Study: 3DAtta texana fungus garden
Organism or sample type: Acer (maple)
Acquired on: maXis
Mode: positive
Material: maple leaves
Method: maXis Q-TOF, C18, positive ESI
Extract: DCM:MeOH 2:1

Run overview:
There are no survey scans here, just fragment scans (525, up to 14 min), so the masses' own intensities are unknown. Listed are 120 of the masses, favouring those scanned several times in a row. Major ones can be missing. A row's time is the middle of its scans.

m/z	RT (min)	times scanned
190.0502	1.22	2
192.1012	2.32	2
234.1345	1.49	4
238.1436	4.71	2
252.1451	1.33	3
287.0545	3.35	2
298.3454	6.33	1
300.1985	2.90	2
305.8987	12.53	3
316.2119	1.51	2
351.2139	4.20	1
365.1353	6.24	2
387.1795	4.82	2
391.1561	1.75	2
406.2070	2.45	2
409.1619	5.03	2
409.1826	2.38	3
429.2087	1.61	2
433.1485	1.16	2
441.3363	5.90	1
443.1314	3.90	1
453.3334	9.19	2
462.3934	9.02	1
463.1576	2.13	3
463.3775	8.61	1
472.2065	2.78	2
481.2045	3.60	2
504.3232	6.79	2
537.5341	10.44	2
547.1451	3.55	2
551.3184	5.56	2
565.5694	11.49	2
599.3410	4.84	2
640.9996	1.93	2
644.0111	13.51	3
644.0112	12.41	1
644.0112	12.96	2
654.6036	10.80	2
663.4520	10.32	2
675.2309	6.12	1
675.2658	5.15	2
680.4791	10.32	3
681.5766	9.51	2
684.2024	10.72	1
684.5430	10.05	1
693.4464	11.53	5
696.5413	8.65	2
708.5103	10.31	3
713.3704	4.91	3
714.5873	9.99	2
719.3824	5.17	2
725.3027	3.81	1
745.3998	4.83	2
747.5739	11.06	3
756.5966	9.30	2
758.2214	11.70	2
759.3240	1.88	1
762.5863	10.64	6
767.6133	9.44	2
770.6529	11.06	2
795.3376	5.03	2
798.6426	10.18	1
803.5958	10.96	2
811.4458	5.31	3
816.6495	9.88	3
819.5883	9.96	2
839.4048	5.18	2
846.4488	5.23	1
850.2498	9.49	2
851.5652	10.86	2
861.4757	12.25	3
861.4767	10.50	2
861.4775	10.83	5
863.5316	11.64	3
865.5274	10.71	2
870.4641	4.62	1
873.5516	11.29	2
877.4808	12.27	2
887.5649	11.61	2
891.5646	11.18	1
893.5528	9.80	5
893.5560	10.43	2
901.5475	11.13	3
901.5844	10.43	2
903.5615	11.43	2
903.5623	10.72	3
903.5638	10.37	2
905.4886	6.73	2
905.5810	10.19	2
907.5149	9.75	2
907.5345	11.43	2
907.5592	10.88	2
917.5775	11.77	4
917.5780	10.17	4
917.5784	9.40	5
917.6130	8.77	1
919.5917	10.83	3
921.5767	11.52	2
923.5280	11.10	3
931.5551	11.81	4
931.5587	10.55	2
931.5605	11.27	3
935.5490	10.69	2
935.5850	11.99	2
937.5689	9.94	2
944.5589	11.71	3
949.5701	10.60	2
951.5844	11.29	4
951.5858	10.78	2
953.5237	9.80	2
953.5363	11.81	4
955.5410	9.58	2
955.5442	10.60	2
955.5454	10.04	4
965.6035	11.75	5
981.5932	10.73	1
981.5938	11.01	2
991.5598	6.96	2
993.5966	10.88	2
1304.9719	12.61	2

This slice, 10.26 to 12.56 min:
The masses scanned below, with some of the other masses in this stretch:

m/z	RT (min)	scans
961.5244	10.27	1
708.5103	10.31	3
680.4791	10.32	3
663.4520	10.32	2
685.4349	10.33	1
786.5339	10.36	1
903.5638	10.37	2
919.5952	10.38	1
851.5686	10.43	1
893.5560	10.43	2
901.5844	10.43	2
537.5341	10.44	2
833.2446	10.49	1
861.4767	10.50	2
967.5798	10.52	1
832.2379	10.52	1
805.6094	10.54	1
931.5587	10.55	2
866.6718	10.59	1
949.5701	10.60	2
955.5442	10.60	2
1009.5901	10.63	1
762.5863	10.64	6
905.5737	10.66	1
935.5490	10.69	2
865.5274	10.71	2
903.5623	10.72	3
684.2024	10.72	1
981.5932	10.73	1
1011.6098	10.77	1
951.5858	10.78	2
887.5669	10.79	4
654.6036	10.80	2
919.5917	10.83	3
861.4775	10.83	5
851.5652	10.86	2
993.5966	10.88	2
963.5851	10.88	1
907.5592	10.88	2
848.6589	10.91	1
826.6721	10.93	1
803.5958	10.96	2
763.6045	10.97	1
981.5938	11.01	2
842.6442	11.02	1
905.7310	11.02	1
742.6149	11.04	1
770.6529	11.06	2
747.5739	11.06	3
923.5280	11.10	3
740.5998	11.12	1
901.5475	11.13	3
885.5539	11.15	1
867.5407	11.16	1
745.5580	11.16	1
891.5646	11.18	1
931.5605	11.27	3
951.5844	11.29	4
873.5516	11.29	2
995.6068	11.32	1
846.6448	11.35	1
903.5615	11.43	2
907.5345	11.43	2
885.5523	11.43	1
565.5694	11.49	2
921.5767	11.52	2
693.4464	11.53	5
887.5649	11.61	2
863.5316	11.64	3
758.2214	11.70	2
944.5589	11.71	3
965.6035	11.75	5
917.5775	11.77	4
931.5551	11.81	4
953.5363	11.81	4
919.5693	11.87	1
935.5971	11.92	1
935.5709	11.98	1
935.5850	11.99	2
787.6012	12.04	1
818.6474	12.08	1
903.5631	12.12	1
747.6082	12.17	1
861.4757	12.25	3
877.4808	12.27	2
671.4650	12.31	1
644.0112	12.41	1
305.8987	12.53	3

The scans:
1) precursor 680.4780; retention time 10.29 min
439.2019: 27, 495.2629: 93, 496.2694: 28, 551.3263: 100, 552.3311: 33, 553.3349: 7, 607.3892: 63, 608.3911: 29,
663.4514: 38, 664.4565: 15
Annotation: [M+NH4]+ of C42H63O4P, probably Tris(2,4-di-tert-butylphenyl)phosphate, CC(C)(C)c1ccc(OP(=O)(Oc2ccc(C(C)(C)C)cc2C(C)(C)C)Oc2ccc(C(C)(C)C)cc2C(C)(C)C)c(C(C)(C)C)c1. Class: Organic phosphoric acids and derivatives.
Structure candidates for C42H63O4P [M+NH4]+, most likely first:
- 80% Tris(2,4-di-tert-butylphenyl)phosphate, CC(C)(C)c1ccc(OP(=O)(Oc2ccc(C(C)(C)C)cc2C(C)(C)C)Oc2ccc(C(C)(C)C)cc2C(C)(C)C)c(C(C)(C)C)c1
- 20% other
Annotated peaks:
- 439.2019 C26H32O4P+
- 495.2629 C30H40O4P+
- 551.3263 C34H48O4P+
- 607.3892 C38H56O4P+ (loss of C4H11N)
- 663.4514 C42H64O4P+ (loss of NH3)

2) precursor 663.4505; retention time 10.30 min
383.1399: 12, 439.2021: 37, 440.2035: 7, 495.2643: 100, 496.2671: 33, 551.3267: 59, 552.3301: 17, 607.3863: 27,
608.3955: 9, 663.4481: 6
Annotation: Elutes with scan 1, and together they fit one molecule, C42H63O4P, as [M+NH4]+ there and [M+H]+ here. Putatively Tris(2,4-di-tert-butylphenyl)phosphate (C42H63O4P, [M+H]+): c1c(C(C)(C)C)ccc(OP(=O)(Oc2ccc(C(C)(C)C)cc2C(C)(C)C)Oc2ccc(C(C)(C)C)cc2C(C)(C)C)c1C(C)(C)C. Compound class: Organic acids and derivatives > Organic phosphoric acids and derivatives.
Annotated peaks:
- 383.1399 C22H24O4P+
- 439.2021 C26H32O4P+
- 495.2643 C30H40O4P+
- 551.3267 C34H48O4P+
- 663.4481 C42H64O4P+ precursor

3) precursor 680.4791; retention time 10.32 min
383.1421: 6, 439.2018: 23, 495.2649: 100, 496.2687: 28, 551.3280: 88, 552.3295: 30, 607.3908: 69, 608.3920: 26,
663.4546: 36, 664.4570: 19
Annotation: [M+NH4]+ of C42H63O4P, probably Tris(2,4-di-tert-butylphenyl)phosphate, CC(C)(C)c1ccc(OP(=O)(Oc2ccc(C(C)(C)C)cc2C(C)(C)C)Oc2ccc(C(C)(C)C)cc2C(C)(C)C)c(C(C)(C)C)c1. Class: Organic phosphoric acids and derivatives.
Structure candidates for C42H63O4P [M+NH4]+, most likely first:
- 80% Tris(2,4-di-tert-butylphenyl)phosphate, CC(C)(C)c1ccc(OP(=O)(Oc2ccc(C(C)(C)C)cc2C(C)(C)C)Oc2ccc(C(C)(C)C)cc2C(C)(C)C)c(C(C)(C)C)c1
- 20% other
Annotated peaks:
- 383.1421 C22H24O4P+
- 439.2018 C26H32O4P+
- 495.2649 C30H40O4P+
- 551.3280 C34H48O4P+
- 607.3908 C38H56O4P+ (loss of C4H11N)
- 663.4546 C42H64O4P+ (loss of NH3)
- 664.4570 C42H65O4P+•

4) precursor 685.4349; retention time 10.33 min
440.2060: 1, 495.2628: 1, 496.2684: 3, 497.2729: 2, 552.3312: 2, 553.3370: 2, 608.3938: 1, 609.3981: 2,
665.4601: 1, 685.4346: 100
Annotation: Elutes with scan 1, and the two masses fit one molecule, C42H63O4P, as [M+NH4]+ there and [M+Na]+ here. [M+Na]+ of C42H63O4P, probably Tris(2,4-di-tert-butylphenyl)phosphate, CC(C)(C)c1ccc(OP(=O)(Oc2ccc(C(C)(C)C)cc2C(C)(C)C)Oc2ccc(C(C)(C)C)cc2C(C)(C)C)c(C(C)(C)C)c1. Class: Organic phosphoric acids and derivatives. This ion alone may not settle the call.
Annotated peaks:
- 440.2060 C24H34NaO4P+•
- 496.2684 C28H42NaO4P+•
- 552.3312 C32H50NaO4P+•
- 608.3938 C36H58NaO4P+•
- 685.4346 C42H63NaO4P+ precursor

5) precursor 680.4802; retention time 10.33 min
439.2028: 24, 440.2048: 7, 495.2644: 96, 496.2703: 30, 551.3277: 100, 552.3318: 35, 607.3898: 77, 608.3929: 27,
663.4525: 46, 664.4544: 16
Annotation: [M+NH4]+ of C42H63O4P, probably Tris(2,4-di-tert-butylphenyl)phosphate, CC(C)(C)c1ccc(OP(=O)(Oc2ccc(C(C)(C)C)cc2C(C)(C)C)Oc2ccc(C(C)(C)C)cc2C(C)(C)C)c(C(C)(C)C)c1. Class: Organic phosphoric acids and derivatives.
Structure candidates for C42H63O4P [M+NH4]+, most likely first:
- 80% Tris(2,4-di-tert-butylphenyl)phosphate, CC(C)(C)c1ccc(OP(=O)(Oc2ccc(C(C)(C)C)cc2C(C)(C)C)Oc2ccc(C(C)(C)C)cc2C(C)(C)C)c(C(C)(C)C)c1
- 20% other
Annotated peaks:
- 439.2028 C26H32O4P+
- 495.2644 C30H40O4P+
- 551.3277 C34H48O4P+
- 607.3898 C38H56O4P+ (loss of C4H11N)
- 663.4525 C42H64O4P+ (loss of NH3)

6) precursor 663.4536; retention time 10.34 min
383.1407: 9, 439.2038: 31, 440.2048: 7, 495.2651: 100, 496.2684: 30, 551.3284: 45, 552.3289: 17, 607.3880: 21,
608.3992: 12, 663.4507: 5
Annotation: Comes out with scan 1, and together they fit one molecule, C42H63O4P, as [M+NH4]+ there and [M+H]+ here. [M+H]+, C42H63O4P, CC(C)(C)c1ccc(OP(=O)(Oc2ccc(C(C)(C)C)cc2C(C)(C)C)Oc2ccc(C(C)(C)C)cc2C(C)(C)C)c(C(C)(C)C)c1, Tris(2,4-di-tert-butylphenyl)phosphate [level 2].
Annotated peaks:
- 383.1407 C22H24O4P+
- 439.2038 C26H32O4P+
- 495.2651 C30H40O4P+
- 551.3284 C34H48O4P+
- 607.3880 C38H56O4P+ (loss of C4H8)
- 608.3992 C38H57O4P+•
- 663.4507 C42H64O4P+ precursor

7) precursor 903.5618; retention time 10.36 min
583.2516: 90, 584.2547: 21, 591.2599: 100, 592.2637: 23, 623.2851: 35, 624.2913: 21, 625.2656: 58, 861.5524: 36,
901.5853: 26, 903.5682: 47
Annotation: Tentative composition C55H75N4O7+. The call may need more than this one scan.
Annotated peaks:
- 583.2516 C33H35N4O6+
- 591.2599 C35H35N4O5+
- 623.2851 C36H39N4O6+
- 624.2913 C38H42NO7+
- 625.2656 C35H37N4O7+
- 861.5524 C53H73N4O6+ (loss of C2H2O)
- 903.5682 C55H75N4O7+ precursor

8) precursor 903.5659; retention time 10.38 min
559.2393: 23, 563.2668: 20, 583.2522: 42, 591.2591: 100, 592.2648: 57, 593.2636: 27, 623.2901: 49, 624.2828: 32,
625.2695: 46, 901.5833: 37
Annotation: Tentative composition C55H75N4O7+. The call may need more than this one scan.
Annotated peaks:
- 563.2668 C34H35N4O4+
- 583.2522 C33H35N4O6+
- 591.2591 C35H35N4O5+
- 592.2648 C37H38NO6+
- 623.2901 C38H41NO7+•
- 624.2828 C37H40N2O7+•

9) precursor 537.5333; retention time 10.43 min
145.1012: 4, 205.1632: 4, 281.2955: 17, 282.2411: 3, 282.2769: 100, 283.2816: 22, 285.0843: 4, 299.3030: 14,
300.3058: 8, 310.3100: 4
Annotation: C34H69N2O2+; most likely C34H68N2O2 as [M+H]+. No structure assigned. A better scan would help confirm this.
Structure candidates for C34H68N2O2 [M+H]+, most likely first:
- 45% N-[2-(hexadecanoylamino)ethyl]hexadecanamide, CCCCCCCCCCCCCCCC(=O)NCCNC(=O)CCCCCCCCCCCCCCC
- 55% other
Annotated peaks:
- 281.2955 C18H37N2+
- 282.2769 C18H36NO+
- 310.3100 C20H40NO+

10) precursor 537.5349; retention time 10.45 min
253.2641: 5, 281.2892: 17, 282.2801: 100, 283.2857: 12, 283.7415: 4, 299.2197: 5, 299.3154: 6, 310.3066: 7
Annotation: C34H69N2O2+; most likely C34H68N2O2 as [M+H]+. No structure assigned.
Structure candidates for C34H68N2O2 [M+H]+, most likely first:
- 50% N-[2-(hexadecanoylamino)ethyl]hexadecanamide, CCCCCCCCCCCCCCCC(=O)NCCNC(=O)CCCCCCCCCCCCCCC
- 50% other
Annotated peaks:
- 253.2641 C16H33N2+
- 282.2801 C18H36NO+

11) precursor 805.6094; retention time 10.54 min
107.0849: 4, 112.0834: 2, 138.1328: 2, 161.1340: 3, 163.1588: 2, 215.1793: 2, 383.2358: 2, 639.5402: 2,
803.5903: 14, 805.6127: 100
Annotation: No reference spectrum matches. No formula scored well. Small ions: 107.0849 C8H11+.

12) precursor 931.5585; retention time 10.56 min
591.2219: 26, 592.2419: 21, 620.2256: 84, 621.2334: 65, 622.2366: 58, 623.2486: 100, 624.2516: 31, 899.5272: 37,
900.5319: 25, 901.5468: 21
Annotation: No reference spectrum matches. No formula scored well. Precursor loses CH2O to 901.5468.

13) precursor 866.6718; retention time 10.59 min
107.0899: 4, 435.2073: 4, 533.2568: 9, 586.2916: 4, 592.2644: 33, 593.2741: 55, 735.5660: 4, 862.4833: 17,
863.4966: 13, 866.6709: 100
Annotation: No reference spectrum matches. No formula scored well.

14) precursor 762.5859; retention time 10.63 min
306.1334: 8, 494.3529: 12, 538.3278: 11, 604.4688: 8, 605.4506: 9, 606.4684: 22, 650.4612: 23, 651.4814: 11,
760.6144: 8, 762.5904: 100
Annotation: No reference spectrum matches. No formula scored well.

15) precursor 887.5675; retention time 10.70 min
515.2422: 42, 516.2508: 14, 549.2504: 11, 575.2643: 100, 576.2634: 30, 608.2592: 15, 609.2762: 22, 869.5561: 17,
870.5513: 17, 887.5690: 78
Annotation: Tentative composition C55H75N4O6+. The call may need more than this one scan.
Annotated peaks:
- 549.2504 C33H33N4O4+
- 575.2643 C35H35N4O4+
- 576.2634 C36H36N2O5+•
- 608.2592 C35H36N4O6+•
- 869.5561 C55H73N4O5+ (loss of H2O)
- 887.5690 C55H75N4O6+ precursor

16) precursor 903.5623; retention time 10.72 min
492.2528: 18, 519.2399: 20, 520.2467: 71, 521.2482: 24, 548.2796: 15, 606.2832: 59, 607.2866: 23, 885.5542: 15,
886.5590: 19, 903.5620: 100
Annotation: Tentative composition C55H75N4O7+. The call may need more than this one scan.
Annotated peaks:
- 492.2528 C33H34NO3+
- 548.2796 C36H38NO4+
- 606.2832 C38H40NO6+
- 885.5542 C55H73N4O6+ (loss of H2O)
- 886.5590 C55H74N4O6+•
- 903.5620 C55H75N4O7+ precursor

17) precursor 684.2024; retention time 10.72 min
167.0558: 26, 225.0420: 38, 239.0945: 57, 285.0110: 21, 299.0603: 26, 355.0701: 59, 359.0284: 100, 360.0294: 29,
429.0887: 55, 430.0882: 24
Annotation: Reads as siloxane background ion.

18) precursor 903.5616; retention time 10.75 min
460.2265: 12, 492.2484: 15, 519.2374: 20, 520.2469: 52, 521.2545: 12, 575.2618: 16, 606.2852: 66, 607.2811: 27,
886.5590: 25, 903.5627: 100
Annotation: Tentative composition C55H75N4O7+. The call may need more than this one scan.
Annotated peaks:
- 460.2265 C32H30NO2+
- 492.2484 C28H34N3O5+
- 520.2469 C34H34NO4+
- 606.2852 C38H40NO6+
- 607.2811 C37H39N2O6+
- 886.5590 C55H74N4O6+•

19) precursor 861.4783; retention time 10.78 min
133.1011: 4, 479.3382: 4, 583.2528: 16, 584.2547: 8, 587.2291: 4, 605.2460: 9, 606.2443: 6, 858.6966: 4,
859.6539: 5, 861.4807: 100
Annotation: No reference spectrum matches. No formula scored well. Small ions: 133.1011 C10H13+.

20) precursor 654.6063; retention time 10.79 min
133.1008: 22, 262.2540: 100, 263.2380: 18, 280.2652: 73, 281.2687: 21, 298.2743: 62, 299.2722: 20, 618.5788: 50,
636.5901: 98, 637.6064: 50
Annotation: C40H80NO5+; most likely C40H79NO5 as [M+H]+. No structure assigned.
Annotated peaks:
- 133.1008 C10H13+
- 262.2540 C18H32N+
- 263.2380 C18H31O+
- 298.2743 C18H36NO2+
- 299.2722 C22H35+
- 618.5788 C40H76NO3+ (loss of 2 H2O)
- 636.5901 C40H78NO4+ (loss of H2O)

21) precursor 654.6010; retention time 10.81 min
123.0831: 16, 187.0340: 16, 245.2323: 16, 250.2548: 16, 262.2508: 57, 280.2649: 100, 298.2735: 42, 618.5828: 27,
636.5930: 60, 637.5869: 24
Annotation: C40H80NO5+; most likely C40H79NO5 as [M+H]+. No structure assigned. A better scan would help confirm this.
Annotated peaks:
- 280.2649 C18H34NO+
- 298.2735 C18H36NO2+
- 618.5828 C40H76NO3+ (loss of 2 H2O)
- 636.5930 C40H78NO4+ (loss of H2O)

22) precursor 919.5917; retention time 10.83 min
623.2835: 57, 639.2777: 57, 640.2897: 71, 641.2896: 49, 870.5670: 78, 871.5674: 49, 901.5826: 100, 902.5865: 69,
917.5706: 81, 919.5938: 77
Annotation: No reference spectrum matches. No formula scored well. Precursor loses H2O to 901.5826.

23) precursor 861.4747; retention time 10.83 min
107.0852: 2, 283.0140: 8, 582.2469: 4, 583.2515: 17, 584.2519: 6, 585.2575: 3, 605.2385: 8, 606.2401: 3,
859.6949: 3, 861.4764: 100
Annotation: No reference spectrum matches. No formula scored well. Small ions: 107.0852 C8H11+.

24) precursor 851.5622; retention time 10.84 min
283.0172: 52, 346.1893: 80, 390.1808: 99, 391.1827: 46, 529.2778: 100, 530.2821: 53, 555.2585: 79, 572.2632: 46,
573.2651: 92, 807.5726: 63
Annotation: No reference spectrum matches. No formula scored well. Precursor loses CO2 to 807.5726.

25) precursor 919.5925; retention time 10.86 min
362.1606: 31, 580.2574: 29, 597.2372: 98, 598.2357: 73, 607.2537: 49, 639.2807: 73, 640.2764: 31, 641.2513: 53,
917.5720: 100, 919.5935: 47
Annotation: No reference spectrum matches. No formula scored well.

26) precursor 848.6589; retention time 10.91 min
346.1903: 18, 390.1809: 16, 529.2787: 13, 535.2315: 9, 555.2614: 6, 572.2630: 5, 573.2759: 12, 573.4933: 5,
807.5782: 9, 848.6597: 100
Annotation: Composition C48H91NNaO9+; not identified further. This ion alone may not settle the call.

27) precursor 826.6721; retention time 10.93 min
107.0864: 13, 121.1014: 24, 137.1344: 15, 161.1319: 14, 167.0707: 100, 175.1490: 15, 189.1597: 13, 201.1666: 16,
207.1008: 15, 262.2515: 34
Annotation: Tentatively the lipid HexCer 42:2;O3 (C48H91NO9, [M+H]+). A better scan would help confirm this.
Annotated peaks:
- 107.0864 C8H11+
- 121.1014 C9H13+
- 161.1319 C12H17+
- 167.0707 C9H11O3+
- 175.1490 C13H19+
- 207.1008 C12H15O3+
- 262.2515 C18H32N+

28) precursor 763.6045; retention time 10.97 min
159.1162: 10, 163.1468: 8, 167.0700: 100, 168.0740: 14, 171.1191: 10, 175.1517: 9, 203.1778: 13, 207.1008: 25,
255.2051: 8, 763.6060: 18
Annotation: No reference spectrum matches. No formula scored well. Small ions: 159.1162 C12H15+.

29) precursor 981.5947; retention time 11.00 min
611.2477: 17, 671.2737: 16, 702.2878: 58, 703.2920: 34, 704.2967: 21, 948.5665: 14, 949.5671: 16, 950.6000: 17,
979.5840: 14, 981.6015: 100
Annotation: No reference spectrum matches. No formula scored well. Precursor loses CH4O to 949.5671.

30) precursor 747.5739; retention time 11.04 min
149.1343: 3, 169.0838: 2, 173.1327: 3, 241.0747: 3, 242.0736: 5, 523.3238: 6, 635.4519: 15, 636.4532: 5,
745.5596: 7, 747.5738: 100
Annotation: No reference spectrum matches. No formula scored well. Small ions: 173.1327 C13H17+.

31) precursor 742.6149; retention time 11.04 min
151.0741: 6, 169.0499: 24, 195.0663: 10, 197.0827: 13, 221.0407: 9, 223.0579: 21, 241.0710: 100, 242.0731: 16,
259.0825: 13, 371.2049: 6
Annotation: Tentative composition C43H84NO8+.
Annotated peaks:
- 151.0741 C9H11O2+
- 169.0499 C8H9O4+
- 197.0827 C13H11NO+•
- 241.0710 C11H13O6+
- 259.0825 C11H15O7+
- 371.2049 C19H31O7+

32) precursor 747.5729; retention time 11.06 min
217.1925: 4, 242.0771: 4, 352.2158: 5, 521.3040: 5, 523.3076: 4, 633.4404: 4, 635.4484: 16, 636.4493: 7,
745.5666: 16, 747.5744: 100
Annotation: Tentative composition C43H80NaO8+. This ion alone may not settle the call.

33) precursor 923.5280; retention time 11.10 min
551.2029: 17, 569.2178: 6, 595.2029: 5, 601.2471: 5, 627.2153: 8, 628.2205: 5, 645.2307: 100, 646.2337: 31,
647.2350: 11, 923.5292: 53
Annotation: C55H72N4NaO7+; most likely C55H72N4O7 as [M+Na]+. No structure assigned. Class: Tetrapyrroles and derivatives. This ion alone may not settle the call.
Annotated peaks:
- 601.2471 C36H33N4O5+
- 923.5292 C55H72N4NaO7+ precursor

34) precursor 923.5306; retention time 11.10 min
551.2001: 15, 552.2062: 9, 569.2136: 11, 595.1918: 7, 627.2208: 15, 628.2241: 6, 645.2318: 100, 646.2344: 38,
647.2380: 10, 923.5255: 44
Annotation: C55H72N4NaO7+; most likely C55H72N4O7 as [M+Na]+. No structure assigned. Class: Tetrapyrroles and derivatives. This ion alone may not settle the call.
Annotated peaks:
- 551.2001 C32H32NaO7+
- 552.2062 C30H31N3NaO6+
- 569.2136 C33H30N4NaO4+
- 595.1918 C34H28N4NaO5+
- 627.2208 C35H32N4NaO6+
- 923.5255 C55H72N4NaO7+ precursor

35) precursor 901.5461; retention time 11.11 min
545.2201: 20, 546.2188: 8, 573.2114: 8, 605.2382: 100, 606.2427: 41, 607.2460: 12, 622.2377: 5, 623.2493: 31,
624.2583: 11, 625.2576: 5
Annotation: Appears at about the same time as scan 33, and together they fit one molecule, C55H72N4O7, as [M+Na]+ there and [M+H]+ here. [M+H]+ of C55H72N4O7; a weak lead is C=Cc1c(C)c2cc3nc(c4c5[nH]c(cc6nc(cc1[nH]2)C(C=O)=C6CC)c(C)c5C(=O)C4(O)C(=O)OC)C(CCC(=O)OCC=C(C)CCCC(C)CCCC(C)CCCC(C)C)C3C or something close to it. Class: Tetrapyrroles and derivatives.
Annotated peaks:
- 545.2201 C33H29N4O4+
- 573.2114 C34H29N4O5+
- 605.2382 C35H33N4O6+
- 623.2493 C35H35N4O7+
- 624.2583 C35H36N4O7+•

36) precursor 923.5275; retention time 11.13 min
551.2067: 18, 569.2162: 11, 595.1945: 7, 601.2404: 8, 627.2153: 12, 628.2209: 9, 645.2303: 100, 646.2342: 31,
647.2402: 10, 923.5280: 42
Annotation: Elutes with scan 35, and the two masses fit one molecule, C55H72N4O7, as [M+H]+ there and [M+Na]+ here. So this ion is probably C55H72N4NaO7+.
Annotated peaks:
- 595.1945 C34H28N4NaO5+
- 923.5280 C55H72N4NaO7+ precursor

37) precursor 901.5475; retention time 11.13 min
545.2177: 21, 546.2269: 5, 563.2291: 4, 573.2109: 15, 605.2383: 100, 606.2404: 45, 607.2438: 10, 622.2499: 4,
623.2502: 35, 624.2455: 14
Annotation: Appears at about the same time as scan 33, and together they fit one molecule, C55H72N4O7, as [M+Na]+ there and [M+H]+ here. [M+H]+ of C55H72N4O7; a weak lead is C=Cc1c(C)c2cc3nc(c4c5[nH]c(cc6nc(cc1[nH]2)C(C=O)=C6CC)c(C)c5C(=O)C4(O)C(=O)OC)C(CCC(=O)OCC=C(C)CCCC(C)CCCC(C)CCCC(C)C)C3C or something close to it. Class: Tetrapyrroles and derivatives.
Annotated peaks:
- 545.2177 C33H29N4O4+
- 546.2269 C35H32NO5+
- 563.2291 C33H31N4O5+
- 573.2109 C34H29N4O5+
- 605.2383 C35H33N4O6+
- 622.2499 C36H36N3O7+
- 623.2502 C35H35N4O7+

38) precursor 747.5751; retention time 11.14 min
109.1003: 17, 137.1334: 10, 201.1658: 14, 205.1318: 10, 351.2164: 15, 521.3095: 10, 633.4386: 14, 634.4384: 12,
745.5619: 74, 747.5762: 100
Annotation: Tentative composition C43H80NaO8+. This ion alone may not settle the call.

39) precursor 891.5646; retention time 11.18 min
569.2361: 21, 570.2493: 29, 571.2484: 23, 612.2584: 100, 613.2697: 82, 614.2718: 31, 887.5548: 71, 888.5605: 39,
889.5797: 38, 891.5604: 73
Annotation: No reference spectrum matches. No formula scored well.

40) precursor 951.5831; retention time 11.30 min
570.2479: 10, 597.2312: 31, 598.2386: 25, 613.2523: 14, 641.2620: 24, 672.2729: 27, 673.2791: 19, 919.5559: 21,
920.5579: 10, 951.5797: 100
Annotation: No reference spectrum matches. No formula scored well. Precursor loses CH4O to 919.5559.

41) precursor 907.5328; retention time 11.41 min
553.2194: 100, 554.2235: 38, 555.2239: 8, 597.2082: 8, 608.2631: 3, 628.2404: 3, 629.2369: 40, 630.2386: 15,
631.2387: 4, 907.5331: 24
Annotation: Tentative composition C55H72N4NaO6+.
Structure candidates for C55H72N4O6 [M+Na]+, most likely first:
- 12% Pheophytin-b, C=Cc1c(C)c2cc3nc(c4c5[nH]c(cc6nc(cc1[nH]2)C(C=O)=C6CC)c(C)c5C(=O)C4C(=O)OC)C(CCC(=O)OCC=C(C)CCCC(C)CCCC(C)CCCC(C)C)C3C
- 88% other
Annotated peaks:
- 597.2082 C34H30N4NaO5+
- 907.5331 C55H72N4NaO6+ precursor

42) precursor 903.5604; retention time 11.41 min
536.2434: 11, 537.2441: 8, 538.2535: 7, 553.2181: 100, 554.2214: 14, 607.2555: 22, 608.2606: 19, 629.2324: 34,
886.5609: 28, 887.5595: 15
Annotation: Tentative composition C55H75N4O7+. This ion alone may not settle the call.
Annotated peaks:
- 536.2434 C34H34NO5+
- 538.2535 C29H36N3O7+
- 553.2181 C34H33O7+
- 607.2555 C35H35N4O6+
- 608.2606 C37H38NO7+
- 886.5609 C55H74N4O6+•

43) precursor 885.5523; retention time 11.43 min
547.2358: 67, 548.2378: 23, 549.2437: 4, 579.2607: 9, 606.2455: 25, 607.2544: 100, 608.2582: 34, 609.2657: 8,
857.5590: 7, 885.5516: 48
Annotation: C55H73N4O6+; most likely C55H72N4O6 as [M+H]+. No structure assigned.
Annotated peaks:
- 547.2358 C33H31N4O4+
- 579.2607 C34H35N4O5+
- 606.2455 C35H34N4O6+•
- 607.2544 C35H35N4O6+
- 857.5590 C54H73N4O5+ (loss of CO)
- 885.5516 C55H73N4O6+ precursor

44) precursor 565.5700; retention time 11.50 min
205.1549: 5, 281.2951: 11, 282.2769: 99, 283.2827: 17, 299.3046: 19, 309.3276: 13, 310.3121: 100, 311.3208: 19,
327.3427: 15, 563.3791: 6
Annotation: Composition C36H73N2O2+; not identified further. A better scan would help confirm this.

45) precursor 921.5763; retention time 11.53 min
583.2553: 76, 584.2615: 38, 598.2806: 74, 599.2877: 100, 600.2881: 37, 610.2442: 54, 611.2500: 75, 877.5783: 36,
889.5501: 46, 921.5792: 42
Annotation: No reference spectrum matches. No formula scored well. Precursor loses CH4O to 889.5501.

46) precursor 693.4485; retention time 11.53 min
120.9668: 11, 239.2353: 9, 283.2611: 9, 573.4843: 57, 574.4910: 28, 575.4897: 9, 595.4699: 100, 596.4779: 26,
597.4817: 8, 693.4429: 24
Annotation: [M+Na]+ of PA 34:3, C37H67O8P.
Annotated peaks:
- 239.2353 C16H31O+
- 283.2611 C18H35O2+
- 573.4843 C35H66NaO4+
- 595.4699 C37H64NaO4+ (loss of H3PO4)
- 596.4779 C37H65NaO4+•
- 693.4429 C37H67NaO8P+ precursor

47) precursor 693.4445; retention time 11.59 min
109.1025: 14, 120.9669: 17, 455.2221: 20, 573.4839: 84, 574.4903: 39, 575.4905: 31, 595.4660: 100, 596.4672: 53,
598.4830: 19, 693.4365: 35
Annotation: Likely the lipid PA 34:3 (C37H67O8P, [M+Na]+).
Annotated peaks:
- 573.4839 C35H66NaO4+
- 595.4660 C37H64NaO4+ (loss of H3PO4)

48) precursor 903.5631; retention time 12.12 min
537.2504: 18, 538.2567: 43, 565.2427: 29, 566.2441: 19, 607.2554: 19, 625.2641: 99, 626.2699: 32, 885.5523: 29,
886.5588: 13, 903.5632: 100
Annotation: Tentative composition C55H75N4O7+. The call may need more than this one scan.
Structure candidates for C55H74N4O7 [M+H]+, most likely first:
- 10% C=Cc1c(C)c2cc3nc(c4c5nc(cc6[nH]c(cc1[nH]2)c(C)c6CC)C(C)=C5C(=O)OC4(O)C(=O)OC)C(CCC(=O)OCC=C(C)CCCC(C)CCCC(C)CCCC(C)C)C3C
- 90% other
Annotated peaks:
- 537.2504 C32H33N4O4+
- 565.2427 C33H33N4O5+
- 607.2554 C35H35N4O6+
- 625.2641 C35H37N4O7+
- 885.5523 C55H73N4O6+ (loss of H2O)
- 886.5588 C55H74N4O6+•
- 903.5632 C55H75N4O7+ precursor

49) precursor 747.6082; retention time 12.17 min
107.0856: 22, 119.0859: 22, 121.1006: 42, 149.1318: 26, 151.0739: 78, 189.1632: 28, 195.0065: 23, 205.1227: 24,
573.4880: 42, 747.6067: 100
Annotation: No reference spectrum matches. No formula scored well. Small ions: 149.1318 C11H17+, 121.1006 C9H13+, 119.0859 C9H11+, 107.0856 C8H11+.

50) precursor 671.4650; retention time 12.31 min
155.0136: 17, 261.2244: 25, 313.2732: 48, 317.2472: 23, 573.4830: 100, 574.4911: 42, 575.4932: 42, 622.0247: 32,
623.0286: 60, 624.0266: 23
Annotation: Tentative composition C37H68O8P+. A better scan would help confirm this.

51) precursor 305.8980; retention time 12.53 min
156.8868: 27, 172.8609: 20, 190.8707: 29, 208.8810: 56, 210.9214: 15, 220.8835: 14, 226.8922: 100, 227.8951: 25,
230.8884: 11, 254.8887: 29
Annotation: Reads as inorganic or metal-containing ion. A better scan would help confirm this.

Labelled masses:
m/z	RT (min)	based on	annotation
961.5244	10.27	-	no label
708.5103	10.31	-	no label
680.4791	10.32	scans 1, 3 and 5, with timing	probably [M+NH4]+ of the molecule that gives 663.4520 (putatively Tris(2,4-di-tert-butylphenyl)phosphate), usually a lab contaminant
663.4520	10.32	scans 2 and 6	putatively Tris(2,4-di-tert-butylphenyl)phosphate, C42H63O4P [M+H]+, usually a lab contaminant
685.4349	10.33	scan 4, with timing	probably [M+Na]+ of the molecule that gives 663.4520 (putatively Tris(2,4-di-tert-butylphenyl)phosphate), usually a lab contaminant
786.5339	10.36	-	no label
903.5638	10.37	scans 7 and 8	tentatively C55H75N4O7+
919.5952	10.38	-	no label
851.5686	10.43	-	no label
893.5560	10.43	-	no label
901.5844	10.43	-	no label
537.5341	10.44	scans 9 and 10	probably C34H68N2O2 [M+H]+
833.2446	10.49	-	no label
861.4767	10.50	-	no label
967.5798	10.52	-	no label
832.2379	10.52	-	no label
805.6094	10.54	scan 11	no label
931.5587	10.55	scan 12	no label
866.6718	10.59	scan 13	no label
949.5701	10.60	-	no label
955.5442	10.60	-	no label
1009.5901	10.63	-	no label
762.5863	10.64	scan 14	no label
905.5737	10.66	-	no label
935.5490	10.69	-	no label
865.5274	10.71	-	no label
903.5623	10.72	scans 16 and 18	tentatively C55H75N4O7+
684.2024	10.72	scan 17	probably a siloxane background ion
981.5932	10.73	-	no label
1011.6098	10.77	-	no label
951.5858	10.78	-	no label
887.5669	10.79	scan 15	tentatively C55H75N4O6+
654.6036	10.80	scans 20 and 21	probably C40H79NO5 [M+H]+
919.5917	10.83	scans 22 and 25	no label
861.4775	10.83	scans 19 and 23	no label
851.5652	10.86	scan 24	no label
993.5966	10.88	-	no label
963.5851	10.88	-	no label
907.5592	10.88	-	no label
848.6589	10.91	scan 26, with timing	probably [M+Na]+ of the molecule that gives 826.6721 (tentatively HexCer 42:2;O3)
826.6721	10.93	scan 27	tentatively HexCer 42:2;O3, C48H91NO9 [M+H]+
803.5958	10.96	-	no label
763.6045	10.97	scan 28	no label
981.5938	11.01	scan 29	no label
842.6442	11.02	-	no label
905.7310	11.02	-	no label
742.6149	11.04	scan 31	tentatively C43H84NO8+
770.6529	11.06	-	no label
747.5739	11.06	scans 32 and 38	tentatively C43H80NaO8+
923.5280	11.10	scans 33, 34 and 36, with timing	probably [M+Na]+ of the molecule that gives 901.5475 (C55H72N4O7)
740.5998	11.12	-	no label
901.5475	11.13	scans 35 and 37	tentatively C=Cc1c(C)c2cc3nc(c4c5[nH]c(cc6nc(cc1[nH]2)C(C=O)=C6CC)c(C)c5C(=O)C4(O)C(=O)OC)C(CCC(=O)OCC=C(C)CCCC(C)CCCC(C)CCCC(C)C)C3C or an isomer, C55H72N4O7 [M+H]+
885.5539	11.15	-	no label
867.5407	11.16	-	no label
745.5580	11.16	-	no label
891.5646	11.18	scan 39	no label
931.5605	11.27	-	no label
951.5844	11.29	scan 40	no label
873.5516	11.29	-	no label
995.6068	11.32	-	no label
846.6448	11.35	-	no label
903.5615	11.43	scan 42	tentatively C55H75N4O7+
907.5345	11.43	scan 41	tentatively C55H72N4NaO6+
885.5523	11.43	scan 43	probably C55H72N4O6 [M+H]+
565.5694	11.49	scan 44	probably C36H73N2O2+
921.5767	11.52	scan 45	no label
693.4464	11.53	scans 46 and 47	PA 34:3, C37H67O8P [M+Na]+
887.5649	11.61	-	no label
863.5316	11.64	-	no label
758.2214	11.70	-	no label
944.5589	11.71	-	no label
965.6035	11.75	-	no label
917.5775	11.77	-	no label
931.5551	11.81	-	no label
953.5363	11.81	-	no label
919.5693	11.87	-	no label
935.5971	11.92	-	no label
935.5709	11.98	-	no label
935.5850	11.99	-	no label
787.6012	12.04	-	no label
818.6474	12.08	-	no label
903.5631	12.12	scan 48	tentatively C55H75N4O7+
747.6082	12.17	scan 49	no label
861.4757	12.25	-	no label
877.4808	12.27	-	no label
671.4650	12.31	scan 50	tentatively C37H68O8P+
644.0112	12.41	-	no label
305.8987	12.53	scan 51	probably an inorganic or metal-containing ion

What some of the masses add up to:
- At 10.32 min, 3 masses probably come from one molecule, putatively Tris(2,4-di-tert-butylphenyl)phosphate (C42H63O4P), usually a lab contaminant: 663.4520 [M+H]+, 685.4349 [M+Na]+ and 680.4791 [M+NH4]+.
- At 10.93 min, 2 masses probably come from one molecule, tentatively HexCer 42:2;O3 (C48H91NO9): 826.6721 [M+H]+ and 848.6589 [M+Na]+.
- At 11.13 min, 2 masses probably come from one molecule, tentatively C=Cc1c(C)c2cc3nc(c4c5[nH]c(cc6nc(cc1[nH]2)C(C=O)=C6CC)c(C)c5C(=O)C4(O)C(=O)OC)C(CCC(=O)OCC=C(C)CCCC(C)CCCC(C)CCCC(C)C)C3C or an isomer (C55H72N4O7): 901.5475 [M+H]+ and 923.5280 [M+Na]+.